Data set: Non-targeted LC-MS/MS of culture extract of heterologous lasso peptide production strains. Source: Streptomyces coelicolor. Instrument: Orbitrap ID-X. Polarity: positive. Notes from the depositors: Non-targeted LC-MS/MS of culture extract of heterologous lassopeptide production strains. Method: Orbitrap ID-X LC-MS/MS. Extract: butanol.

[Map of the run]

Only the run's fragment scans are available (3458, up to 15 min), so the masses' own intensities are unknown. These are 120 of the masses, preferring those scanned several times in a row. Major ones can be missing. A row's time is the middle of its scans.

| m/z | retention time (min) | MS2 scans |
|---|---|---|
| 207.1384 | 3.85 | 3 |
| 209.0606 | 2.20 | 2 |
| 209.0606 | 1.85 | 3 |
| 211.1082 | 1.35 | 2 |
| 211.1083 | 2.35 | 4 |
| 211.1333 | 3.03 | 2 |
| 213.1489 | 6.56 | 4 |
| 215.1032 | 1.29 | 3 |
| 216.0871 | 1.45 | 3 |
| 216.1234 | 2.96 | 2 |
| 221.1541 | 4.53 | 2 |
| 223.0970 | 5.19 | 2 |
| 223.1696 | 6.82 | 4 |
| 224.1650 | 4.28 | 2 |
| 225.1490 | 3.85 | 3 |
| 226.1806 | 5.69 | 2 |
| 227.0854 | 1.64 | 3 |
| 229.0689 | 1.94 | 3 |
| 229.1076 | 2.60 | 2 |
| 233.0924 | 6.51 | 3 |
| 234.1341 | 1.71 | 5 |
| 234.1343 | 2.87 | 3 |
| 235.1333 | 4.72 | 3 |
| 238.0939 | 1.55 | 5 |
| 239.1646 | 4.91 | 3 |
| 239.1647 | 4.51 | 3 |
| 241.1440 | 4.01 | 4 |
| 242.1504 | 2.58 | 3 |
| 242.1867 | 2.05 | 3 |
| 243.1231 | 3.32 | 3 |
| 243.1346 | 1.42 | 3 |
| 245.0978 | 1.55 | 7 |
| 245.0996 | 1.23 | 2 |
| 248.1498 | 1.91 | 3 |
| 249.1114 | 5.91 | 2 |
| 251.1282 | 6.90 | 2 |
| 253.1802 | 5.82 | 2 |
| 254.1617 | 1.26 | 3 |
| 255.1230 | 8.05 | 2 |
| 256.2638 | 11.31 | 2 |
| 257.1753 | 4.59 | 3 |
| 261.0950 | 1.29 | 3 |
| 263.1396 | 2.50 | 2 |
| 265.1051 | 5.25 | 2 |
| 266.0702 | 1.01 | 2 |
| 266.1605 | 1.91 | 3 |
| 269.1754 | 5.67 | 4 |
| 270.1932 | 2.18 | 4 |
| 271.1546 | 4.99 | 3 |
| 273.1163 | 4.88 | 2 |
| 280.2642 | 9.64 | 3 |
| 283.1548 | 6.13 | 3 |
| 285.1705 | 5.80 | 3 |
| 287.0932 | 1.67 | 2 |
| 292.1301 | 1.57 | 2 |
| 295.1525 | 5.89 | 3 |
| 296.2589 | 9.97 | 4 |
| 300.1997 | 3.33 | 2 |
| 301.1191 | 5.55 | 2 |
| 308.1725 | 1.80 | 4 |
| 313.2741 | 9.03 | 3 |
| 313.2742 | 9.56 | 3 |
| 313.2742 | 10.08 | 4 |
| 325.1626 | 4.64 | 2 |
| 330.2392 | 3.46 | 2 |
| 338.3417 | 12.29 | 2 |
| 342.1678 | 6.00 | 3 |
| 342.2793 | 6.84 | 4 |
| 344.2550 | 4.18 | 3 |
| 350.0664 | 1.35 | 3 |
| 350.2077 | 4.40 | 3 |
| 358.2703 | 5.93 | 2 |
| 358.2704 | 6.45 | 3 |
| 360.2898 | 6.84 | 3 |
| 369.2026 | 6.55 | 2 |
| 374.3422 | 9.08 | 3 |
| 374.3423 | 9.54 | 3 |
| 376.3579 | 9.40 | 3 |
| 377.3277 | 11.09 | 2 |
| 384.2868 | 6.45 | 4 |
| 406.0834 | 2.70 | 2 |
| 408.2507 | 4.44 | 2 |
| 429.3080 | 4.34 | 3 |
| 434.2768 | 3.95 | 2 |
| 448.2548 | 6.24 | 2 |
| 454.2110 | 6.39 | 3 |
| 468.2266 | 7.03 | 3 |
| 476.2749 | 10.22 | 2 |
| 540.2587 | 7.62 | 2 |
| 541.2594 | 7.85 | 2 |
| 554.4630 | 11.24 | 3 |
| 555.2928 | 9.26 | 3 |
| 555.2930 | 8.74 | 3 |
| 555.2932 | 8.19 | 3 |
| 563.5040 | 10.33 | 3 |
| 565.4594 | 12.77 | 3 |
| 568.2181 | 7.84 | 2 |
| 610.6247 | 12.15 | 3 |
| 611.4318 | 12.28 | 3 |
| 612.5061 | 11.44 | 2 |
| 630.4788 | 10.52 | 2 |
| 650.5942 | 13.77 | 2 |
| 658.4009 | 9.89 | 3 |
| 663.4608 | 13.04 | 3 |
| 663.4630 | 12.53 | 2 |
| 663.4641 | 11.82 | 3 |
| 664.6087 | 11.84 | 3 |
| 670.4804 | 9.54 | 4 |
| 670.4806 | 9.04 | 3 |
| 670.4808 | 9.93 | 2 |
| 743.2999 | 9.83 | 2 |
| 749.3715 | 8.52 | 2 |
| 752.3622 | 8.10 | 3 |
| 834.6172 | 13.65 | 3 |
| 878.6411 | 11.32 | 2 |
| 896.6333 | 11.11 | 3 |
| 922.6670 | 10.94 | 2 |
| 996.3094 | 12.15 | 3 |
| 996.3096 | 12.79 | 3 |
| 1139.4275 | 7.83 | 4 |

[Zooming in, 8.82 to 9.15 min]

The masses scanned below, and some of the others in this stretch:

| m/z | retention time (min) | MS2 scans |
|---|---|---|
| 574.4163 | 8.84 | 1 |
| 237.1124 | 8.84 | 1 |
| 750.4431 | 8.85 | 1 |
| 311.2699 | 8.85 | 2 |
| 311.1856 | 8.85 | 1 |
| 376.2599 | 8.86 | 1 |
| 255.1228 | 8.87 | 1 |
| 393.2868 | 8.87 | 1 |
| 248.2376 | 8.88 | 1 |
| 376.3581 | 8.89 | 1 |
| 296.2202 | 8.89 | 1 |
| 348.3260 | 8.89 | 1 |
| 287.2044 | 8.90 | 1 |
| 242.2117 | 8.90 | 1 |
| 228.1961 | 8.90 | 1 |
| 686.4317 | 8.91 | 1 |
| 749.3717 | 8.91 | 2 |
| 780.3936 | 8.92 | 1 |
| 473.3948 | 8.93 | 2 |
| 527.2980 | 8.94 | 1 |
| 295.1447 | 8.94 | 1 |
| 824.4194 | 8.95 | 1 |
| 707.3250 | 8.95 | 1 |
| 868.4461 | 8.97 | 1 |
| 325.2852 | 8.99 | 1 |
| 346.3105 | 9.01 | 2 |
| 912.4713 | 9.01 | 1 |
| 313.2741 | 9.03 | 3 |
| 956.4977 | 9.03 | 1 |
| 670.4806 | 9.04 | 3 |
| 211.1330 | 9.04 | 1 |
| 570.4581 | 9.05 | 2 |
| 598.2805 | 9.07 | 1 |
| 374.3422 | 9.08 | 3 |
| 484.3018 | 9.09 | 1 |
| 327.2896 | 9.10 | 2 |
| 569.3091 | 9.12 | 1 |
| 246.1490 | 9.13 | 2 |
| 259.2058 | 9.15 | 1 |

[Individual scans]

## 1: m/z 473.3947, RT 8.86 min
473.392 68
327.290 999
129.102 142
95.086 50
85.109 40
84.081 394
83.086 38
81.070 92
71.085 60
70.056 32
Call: Formula candidates: C26H53N2O5+, score 0.59. Under C26H53N2O5+: peaks explained: 327.290 C20H39O3+, 129.102 C6H13N2O+, 95.086 C7H11+, 84.081 C5H10N+, 81.070 C6H9+, 71.085 C5H11+.

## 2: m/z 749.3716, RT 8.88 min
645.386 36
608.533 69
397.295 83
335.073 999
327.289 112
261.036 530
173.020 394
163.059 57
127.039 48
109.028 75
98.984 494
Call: [M+H]+ of C32H61O17P; probably LPIM1(17:0/0:0), CCCCCCCCCCCCCCCCC(=O)OCC(O)COP(=O)(O)OC1C(O)C(O)C(O)C(O)C1OC1OC(CO)C(O)C(O)C1O or a near isomer. Estimated probability 0.74.
Peak formulas, by exact mass: 397.295 = C23H41O5+ | 335.073 = C9H20O11P+ | 327.289 = C20H39O3+ | 261.036 = C6H14O9P+ | 173.020 = C3H10O6P+ | 163.059 = C6H11O5+ | 127.039 = C6H7O3+ | 109.028 = C6H5O2+ | 98.984 = H4O4P+

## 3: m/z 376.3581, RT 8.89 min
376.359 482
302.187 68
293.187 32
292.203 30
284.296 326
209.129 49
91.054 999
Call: Composition C25H46NO+; not identified further. Estimated probability 1.00. Class: Benzene and substituted derivatives.
Ranked candidates for C25H46NO [M]+: 0.12 benzyl-(2-hydroxyhexadecyl)-dimethylazanium, CCCCCCCCCCCCCCC(O)C[N+](C)(C)Cc1ccccc1 | 0.09 C[N+](C)(CCCCCCCCCCCCCCCCO)Cc1ccccc1 (in silico) | 0.79 something else
Peak formulas, by exact mass: 376.359 = C25H46NO+ (precursor) | 284.296 = C18H38NO+ (C7H8 lost) | 91.054 = C7H7+

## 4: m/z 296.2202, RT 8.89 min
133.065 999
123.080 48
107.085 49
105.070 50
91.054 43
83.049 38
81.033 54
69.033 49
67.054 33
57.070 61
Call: Tentative composition C15H31NNaO3+. Another ion of the same compound would help confirm this.

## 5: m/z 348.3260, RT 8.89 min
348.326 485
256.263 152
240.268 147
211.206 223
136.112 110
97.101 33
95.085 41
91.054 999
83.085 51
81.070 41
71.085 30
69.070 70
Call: Composition C23H42NO+; not identified further. Estimated probability 1.00.
Peak formulas, by exact mass: 348.326 = C23H42NO+ (precursor) | 256.263 = C16H34NO+ (C7H8 lost) | 240.268 = C16H34N+ | 211.206 = C14H27O+ | 136.112 = C9H14N+ | 95.085 = C7H11+ | 91.054 = C7H7+ | 83.085 = C6H11+ | 81.070 = C6H9+ | 69.070 = C5H9+

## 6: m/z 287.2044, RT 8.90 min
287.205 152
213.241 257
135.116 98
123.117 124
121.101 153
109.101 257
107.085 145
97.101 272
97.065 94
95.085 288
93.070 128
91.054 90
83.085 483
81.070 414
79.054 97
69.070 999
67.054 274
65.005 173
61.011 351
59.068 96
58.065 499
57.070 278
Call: By mass alone: 123.117 C9H15+, 109.101 C8H13+, 97.101 C7H13+, 97.065 C6H9O+, 95.085 C7H11+, 83.085 C6H11+, 81.070 C6H9+, 79.054 C6H7+, 69.070 C5H9+, 67.054 C5H7+, 58.065 C3H8N+, 57.070 C4H9+.

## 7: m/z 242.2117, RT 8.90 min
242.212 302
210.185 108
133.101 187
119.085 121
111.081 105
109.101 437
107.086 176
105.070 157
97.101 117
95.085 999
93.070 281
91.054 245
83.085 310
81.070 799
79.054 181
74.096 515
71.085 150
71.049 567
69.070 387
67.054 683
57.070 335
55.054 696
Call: Composition C14H28NO2+; not identified further. Estimated probability 0.99.
Peak formulas, by exact mass: 242.212 = C14H28NO2+ (precursor) | 210.185 = C13H24NO+ (CH4O lost) | 133.101 = C10H13+ | 119.085 = C9H11+ | 111.081 = C7H11O+ | 109.101 = C8H13+ | 107.086 = C8H11+ | 105.070 = C8H9+ | 97.101 = C7H13+ | 95.085 = C7H11+ | 93.070 = C7H9+ | 91.054 = C7H7+ | 83.085 = C6H11+ | 81.070 = C6H9+ | 79.054 = C6H7+ | 71.085 = C5H11+ | 71.049 = C4H7O+ | 69.070 = C5H9+ | 67.054 = C5H7+ | 57.070 = C4H9+ | 55.054 = C4H7+

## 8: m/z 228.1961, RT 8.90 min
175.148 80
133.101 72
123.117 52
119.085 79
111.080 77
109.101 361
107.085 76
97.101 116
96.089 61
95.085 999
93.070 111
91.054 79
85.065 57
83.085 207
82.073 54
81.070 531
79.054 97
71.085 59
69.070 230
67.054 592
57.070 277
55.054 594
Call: Composition C13H26NO2+; not identified further. Estimated probability 1.00.
Peak formulas, by exact mass: 175.148 = C13H19+ (2 H2O + NH3 lost) | 133.101 = C10H13+ | 123.117 = C9H15+ | 119.085 = C9H11+ | 111.080 = C7H11O+ | 109.101 = C8H13+ | 107.085 = C8H11+ | 97.101 = C7H13+ | 95.085 = C7H11+ | 93.070 = C7H9+ | 91.054 = C7H7+ | 85.065 = C5H9O+ | 83.085 = C6H11+ | 81.070 = C6H9+ | 79.054 = C6H7+ | 71.085 = C5H11+ | 69.070 = C5H9+ | 67.054 = C5H7+ | 57.070 = C4H9+ | 55.054 = C4H7+

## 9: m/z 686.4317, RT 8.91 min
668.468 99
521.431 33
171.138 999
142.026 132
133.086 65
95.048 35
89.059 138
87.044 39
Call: C32H64NO14+; most likely C32H60O14 as [M+NH4]+. No structure assigned. Estimated probability 0.89.
Ranked candidates for C32H60O14 [M+NH4]+: 0.12 CCCCCCCC(=O)OCCOCCOCCOCCOCCOCCOCCOCCOCCOC(=O)CCCCC(=O)O | 0.04 CCCCC(CC)C(=O)OCCOCCOCCOCCOCCOCCOCCOCCOCCOC(=O)CCCCC(=O)O | 0.84 something else
Peak formulas, by exact mass: 171.138 = C10H19O2+ | 142.026 = C6H6O4+• | 133.086 = C6H13O3+ | 89.059 = C4H9O2+

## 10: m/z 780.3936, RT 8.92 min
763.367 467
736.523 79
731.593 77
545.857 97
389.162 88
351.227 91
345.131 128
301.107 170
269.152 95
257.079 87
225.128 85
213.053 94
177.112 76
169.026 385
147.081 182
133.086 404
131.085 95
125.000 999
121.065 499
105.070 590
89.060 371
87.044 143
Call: Neutral losses: NH3 to 763.367. By mass alone: 133.086 C6H13O3+, 131.085 C10H11+, 121.065 C8H9O+, 105.070 C8H9+, 89.060 C4H9O2+, 87.044 C4H7O2+. Commonly read as 133.086 (polyethylene glycol unit), 89.060 (polyethylene glycol unit), though other structures fit.

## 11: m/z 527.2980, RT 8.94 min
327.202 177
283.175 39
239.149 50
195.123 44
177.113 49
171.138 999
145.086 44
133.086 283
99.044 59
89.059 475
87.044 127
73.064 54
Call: Formula candidates: C24H48O10P+, score 0.56; C26H43N2O9+, score 0.30. The first would be C24H47O10P as [M+H]+. Under C24H48O10P+: fragments: 239.149 C10H23O6+, 195.123 C8H19O5+, 177.113 C8H17O4+, 171.138 C10H19O2+, 145.086 C7H13O3+, 133.086 C6H13O3+, 99.044 C5H7O2+, 89.059 C4H9O2+, 87.044 C4H7O2+, 73.064 C4H9O+.

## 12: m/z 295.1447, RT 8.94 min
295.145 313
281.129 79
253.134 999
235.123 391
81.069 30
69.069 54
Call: C18H19N2O2+; most likely C18H18N2O2 as [M+H]+. No structure assigned. Estimated probability 0.87.
Peak formulas, by exact mass: 295.145 = C18H19N2O2+ (precursor) | 281.129 = C17H17N2O2+ (CH2 lost) | 253.134 = C16H17N2O+ (C2H2O lost) | 235.123 = C16H15N2+ (C2H4O2 lost) | 69.069 = C5H9+

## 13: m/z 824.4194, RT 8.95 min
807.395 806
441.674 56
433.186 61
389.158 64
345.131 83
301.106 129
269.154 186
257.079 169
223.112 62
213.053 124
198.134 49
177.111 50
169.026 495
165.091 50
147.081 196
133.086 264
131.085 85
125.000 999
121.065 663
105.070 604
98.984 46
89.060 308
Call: By mass alone: 133.086 C6H13O3+, 131.085 C10H11+, 121.065 C8H9O+, 105.070 C8H9+, 89.060 C4H9O2+. Commonly read as 133.086 (polyethylene glycol unit), 89.060 (polyethylene glycol unit), though other structures fit.

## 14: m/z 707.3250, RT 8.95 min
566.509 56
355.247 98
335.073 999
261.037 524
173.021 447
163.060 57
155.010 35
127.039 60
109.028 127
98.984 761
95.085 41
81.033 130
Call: By mass alone: 127.039 C6H7O3+, 109.028 C6H5O2+, 81.033 C5H5O+. Formula candidates: C34H52NaO14+, score 0.26.

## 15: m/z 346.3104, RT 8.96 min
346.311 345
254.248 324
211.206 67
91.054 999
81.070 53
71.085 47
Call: C23H40NO+; most likely C23H40NO as [M]+. No structure assigned. Estimated probability 0.89. Class: Benzene and substituted derivatives.
Ranked candidates for C23H40NO [M]+: 0.06 CC(=O)CCCCCCCCCCCC[N+](C)(C)Cc1ccccc1 | 0.04 CCCCCCCCCCCC(=O)CC[N+](C)(C)Cc1ccccc1 (in silico) | 0.03 CCCCCCCCC(=O)CCCCC[N+](C)(C)Cc1ccccc1 (in silico) | 0.87 something else
Peak formulas, by exact mass: 346.311 = C23H40NO+ (precursor) | 254.248 = C16H32NO+ (C7H8 lost) | 211.206 = C14H27O+ | 91.054 = C7H7+ | 81.070 = C6H9+ | 71.085 = C5H11+

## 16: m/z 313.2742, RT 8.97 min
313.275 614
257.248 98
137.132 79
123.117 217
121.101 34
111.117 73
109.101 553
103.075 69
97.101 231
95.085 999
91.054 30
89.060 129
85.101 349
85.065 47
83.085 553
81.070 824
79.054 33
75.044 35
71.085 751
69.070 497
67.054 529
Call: Tentatively the lipid MG 16:0 (C19H38O4, [M+H-H2O]+). Estimated probability 0.65.
Peak formulas, by exact mass: 313.275 = C19H37O3+ (precursor) | 257.248 = C16H33O2+ (C3H4O lost) | 137.132 = C10H17+ | 123.117 = C9H15+ | 111.117 = C8H15+ | 109.101 = C8H13+ | 103.075 = C5H11O2+ | 97.101 = C7H13+ | 95.085 = C7H11+ | 85.101 = C6H13+ | 85.065 = C5H9O+ | 83.085 = C6H11+ | 81.070 = C6H9+ | 71.085 = C5H11+ | 69.070 = C5H9+ | 67.054 = C5H7+

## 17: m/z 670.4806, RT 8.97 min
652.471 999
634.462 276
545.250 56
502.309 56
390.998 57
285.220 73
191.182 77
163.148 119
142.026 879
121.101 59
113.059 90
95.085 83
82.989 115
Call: By mass alone: 163.148 C12H19+, 121.101 C9H13+, 95.085 C7H11+.

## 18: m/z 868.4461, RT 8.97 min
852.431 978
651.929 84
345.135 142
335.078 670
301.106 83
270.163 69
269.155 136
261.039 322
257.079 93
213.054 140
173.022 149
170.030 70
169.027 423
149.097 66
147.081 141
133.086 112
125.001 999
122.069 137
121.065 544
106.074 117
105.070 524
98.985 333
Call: By mass alone: 149.097 C10H13O+, 133.086 C6H13O3+, 105.070 C8H9+.

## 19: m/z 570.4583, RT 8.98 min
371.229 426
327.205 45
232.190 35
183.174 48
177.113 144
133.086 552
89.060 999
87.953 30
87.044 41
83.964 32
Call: C29H64NO9+; most likely C29H60O9 as [M+NH4]+. No structure assigned. Estimated probability 0.95. Class: Organooxygen compounds.
Ranked candidates for C29H60O9 [M+NH4]+: 0.26 CCCCCCCCCCCC(C)OCCOCCOCCOCCOCCOCCOCCOCCO | 0.14 CCCCCCCCCCCCCOCCOCCOCCOCCOCCOCCOCCOCCO | 0.04 CCCCCCCCCCC(CC)OCCOCCOCCOCCOCCOCCOCCOCCO (in silico) | 0.03 CCCCCCC(CCCCCC)OCCOCCOCCOCCOCCOCCOCCOCCO (in silico) | 0.53 something else
Peak formulas, by exact mass: 183.174 = C12H23O+ | 177.113 = C8H17O4+ | 133.086 = C6H13O3+ | 89.060 = C4H9O2+ | 87.044 = C4H7O2+

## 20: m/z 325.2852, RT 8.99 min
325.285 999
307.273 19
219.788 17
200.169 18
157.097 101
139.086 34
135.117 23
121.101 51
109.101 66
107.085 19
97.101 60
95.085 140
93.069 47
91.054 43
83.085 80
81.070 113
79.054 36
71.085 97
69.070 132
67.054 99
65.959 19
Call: Composition C19H37N2O2+; not identified further. Estimated probability 0.94.
Peak formulas, by exact mass: 325.285 = C19H37N2O2+ (precursor) | 157.097 = C7H13N2O2+ | 139.086 = C7H11N2O+ | 135.117 = C10H15+ | 121.101 = C9H13+ | 109.101 = C8H13+ | 107.085 = C8H11+ | 97.101 = C7H13+ | 95.085 = C7H11+ | 93.069 = C7H9+ | 91.054 = C7H7+ | 83.085 = C6H11+ | 81.070 = C6H9+ | 79.054 = C6H7+ | 71.085 = C5H11+ | 69.070 = C5H9+ | 67.054 = C5H7+

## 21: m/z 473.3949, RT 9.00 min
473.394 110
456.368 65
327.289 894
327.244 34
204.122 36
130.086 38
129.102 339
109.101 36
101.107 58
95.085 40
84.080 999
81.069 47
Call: Level 4: C26H53N2O5+.
Peak formulas, by exact mass: 473.394 = C26H53N2O5+ (precursor) | 456.368 = C26H50NO5+ (NH3 lost) | 327.289 = C20H39O3+ | 129.102 = C6H13N2O+ | 101.107 = C5H13N2+ | 84.080 = C5H10N+ | 81.069 = C6H9+

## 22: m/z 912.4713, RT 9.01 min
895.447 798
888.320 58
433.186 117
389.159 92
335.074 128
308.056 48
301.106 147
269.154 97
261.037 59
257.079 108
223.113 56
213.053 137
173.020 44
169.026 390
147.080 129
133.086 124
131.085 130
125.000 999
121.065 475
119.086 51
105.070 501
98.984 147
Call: By mass alone: 133.086 C6H13O3+, 131.085 C10H11+, 121.065 C8H9O+, 119.086 C9H11+, 105.070 C8H9+.

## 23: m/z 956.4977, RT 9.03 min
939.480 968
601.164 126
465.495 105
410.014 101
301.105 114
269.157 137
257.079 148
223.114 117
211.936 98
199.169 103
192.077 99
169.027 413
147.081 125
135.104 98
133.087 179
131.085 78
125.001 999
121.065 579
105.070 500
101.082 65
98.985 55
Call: By mass alone: 131.085 C10H11+, 105.070 C8H9+, 101.082 C3H9N4+.

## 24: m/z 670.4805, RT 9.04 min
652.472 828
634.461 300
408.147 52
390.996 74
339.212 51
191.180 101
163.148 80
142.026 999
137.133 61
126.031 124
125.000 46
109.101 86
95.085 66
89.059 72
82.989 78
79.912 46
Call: Formula C37H68NO7P ([M+H]+), rings plus double bonds: 5. No structure assigned.
Peak formulas, by exact mass: 652.472 = C37H67NO6P+ (H2O lost) | 634.461 = C37H65NO5P+ (2 H2O lost) | 191.180 = C14H23+ | 163.148 = C12H19+ | 142.026 = C2H9NO4P+ | 137.133 = C10H17+ | 126.031 = C2H9NO3P+ | 125.000 = C2H6O4P+ | 109.101 = C8H13+ | 95.085 = C7H11+ | 82.989 = H4O3P+

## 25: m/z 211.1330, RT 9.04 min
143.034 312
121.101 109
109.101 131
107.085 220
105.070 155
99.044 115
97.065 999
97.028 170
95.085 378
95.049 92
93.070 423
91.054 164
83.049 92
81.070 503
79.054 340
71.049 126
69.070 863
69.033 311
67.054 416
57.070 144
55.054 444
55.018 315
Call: Composition C12H19O3+; not identified further. Estimated probability 1.00.
Peak formulas, by exact mass: 121.101 = C9H13+ (C3H6O3 lost) | 109.101 = C8H13+ | 107.085 = C8H11+ | 105.070 = C8H9+ | 99.044 = C5H7O2+ | 97.065 = C6H9O+ | 97.028 = C5H5O2+ | 95.085 = C7H11+ | 95.049 = C6H7O+ | 93.070 = C7H9+ | 91.054 = C7H7+ | 83.049 = C5H7O+ | 81.070 = C6H9+ | 79.054 = C6H7+ | 71.049 = C4H7O+ | 69.070 = C5H9+ | 69.033 = C4H5O+ | 67.054 = C5H7+ | 57.070 = C4H9+ | 55.054 = C4H7+ | 55.018 = C3H3O+

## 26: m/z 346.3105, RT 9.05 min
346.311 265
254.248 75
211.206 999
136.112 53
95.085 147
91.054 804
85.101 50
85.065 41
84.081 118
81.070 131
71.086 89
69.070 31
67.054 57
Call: C23H40NO+; most likely C23H40NO as [M]+. No structure assigned. Estimated probability 0.76.
Ranked candidates for C23H40NO [M]+: 0.19 CCCCCCCCCC(=O)CCCC[N+](C)(C)Cc1ccccc1 (in silico) | 0.81 something else
Peak formulas, by exact mass: 346.311 = C23H40NO+ (precursor) | 254.248 = C16H32NO+ (C7H8 lost) | 211.206 = C14H27O+ | 136.112 = C9H14N+ | 95.085 = C7H11+ | 91.054 = C7H7+ | 85.101 = C6H13+ | 85.065 = C5H9O+ | 84.081 = C5H10N+ | 81.070 = C6H9+ | 71.086 = C5H11+ | 67.054 = C5H7+

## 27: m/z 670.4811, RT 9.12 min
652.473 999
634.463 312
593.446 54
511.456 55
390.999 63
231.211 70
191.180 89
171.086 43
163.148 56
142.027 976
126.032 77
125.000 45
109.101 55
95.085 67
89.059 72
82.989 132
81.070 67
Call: By mass alone: 163.148 C12H19+, 109.101 C8H13+, 95.085 C7H11+, 89.059 C4H9O2+, 81.070 C6H9+. Formula candidates: C44H64NO4+, score 0.33.

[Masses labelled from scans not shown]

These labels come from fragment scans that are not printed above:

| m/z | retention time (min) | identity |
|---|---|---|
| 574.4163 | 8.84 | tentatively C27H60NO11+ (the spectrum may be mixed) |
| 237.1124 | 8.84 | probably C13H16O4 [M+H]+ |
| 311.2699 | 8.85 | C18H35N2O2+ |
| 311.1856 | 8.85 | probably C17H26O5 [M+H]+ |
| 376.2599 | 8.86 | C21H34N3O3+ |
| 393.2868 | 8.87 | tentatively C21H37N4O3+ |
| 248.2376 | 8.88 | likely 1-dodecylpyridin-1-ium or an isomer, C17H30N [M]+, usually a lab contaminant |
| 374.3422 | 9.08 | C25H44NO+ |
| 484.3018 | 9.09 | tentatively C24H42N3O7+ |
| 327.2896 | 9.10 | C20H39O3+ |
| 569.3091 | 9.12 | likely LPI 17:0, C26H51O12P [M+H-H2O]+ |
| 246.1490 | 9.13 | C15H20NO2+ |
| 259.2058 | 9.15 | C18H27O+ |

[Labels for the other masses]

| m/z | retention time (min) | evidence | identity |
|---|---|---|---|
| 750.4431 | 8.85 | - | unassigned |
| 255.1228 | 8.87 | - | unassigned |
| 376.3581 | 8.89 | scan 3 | C25H46NO+ |
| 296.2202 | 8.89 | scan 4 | tentatively C15H31NNaO3+ |
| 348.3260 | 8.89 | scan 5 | C23H42NO+ |
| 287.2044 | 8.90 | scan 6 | unassigned |
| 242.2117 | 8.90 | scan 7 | C14H28NO2+ |
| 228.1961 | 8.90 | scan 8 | C13H26NO2+ |
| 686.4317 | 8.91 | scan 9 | probably C32H60O14 [M+NH4]+ |
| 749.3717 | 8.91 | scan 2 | likely LPIM1(17:0/0:0) or an isomer, C32H61O17P [M+H]+ |
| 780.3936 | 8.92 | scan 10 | unassigned |
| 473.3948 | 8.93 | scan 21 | C26H53N2O5+ |
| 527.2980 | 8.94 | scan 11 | unassigned |
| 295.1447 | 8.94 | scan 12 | probably C18H18N2O2 [M+H]+ |
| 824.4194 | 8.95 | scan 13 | unassigned |
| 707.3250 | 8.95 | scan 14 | unassigned |
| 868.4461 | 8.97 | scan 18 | unassigned |
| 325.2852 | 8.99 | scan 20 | C19H37N2O2+ |
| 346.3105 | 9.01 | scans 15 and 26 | probably C23H40NO [M]+ |
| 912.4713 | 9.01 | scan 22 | unassigned |
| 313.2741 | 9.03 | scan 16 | tentatively MG 16:0, C19H38O4 [M+H-H2O]+ |
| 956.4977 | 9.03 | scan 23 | unassigned |
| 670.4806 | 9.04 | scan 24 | probably C37H68NO7P [M+H]+ |
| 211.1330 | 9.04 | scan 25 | C12H19O3+ |
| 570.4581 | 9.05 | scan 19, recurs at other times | probably C29H60O9 [M+NH4]+ (perhaps background, or a peak's tail) |
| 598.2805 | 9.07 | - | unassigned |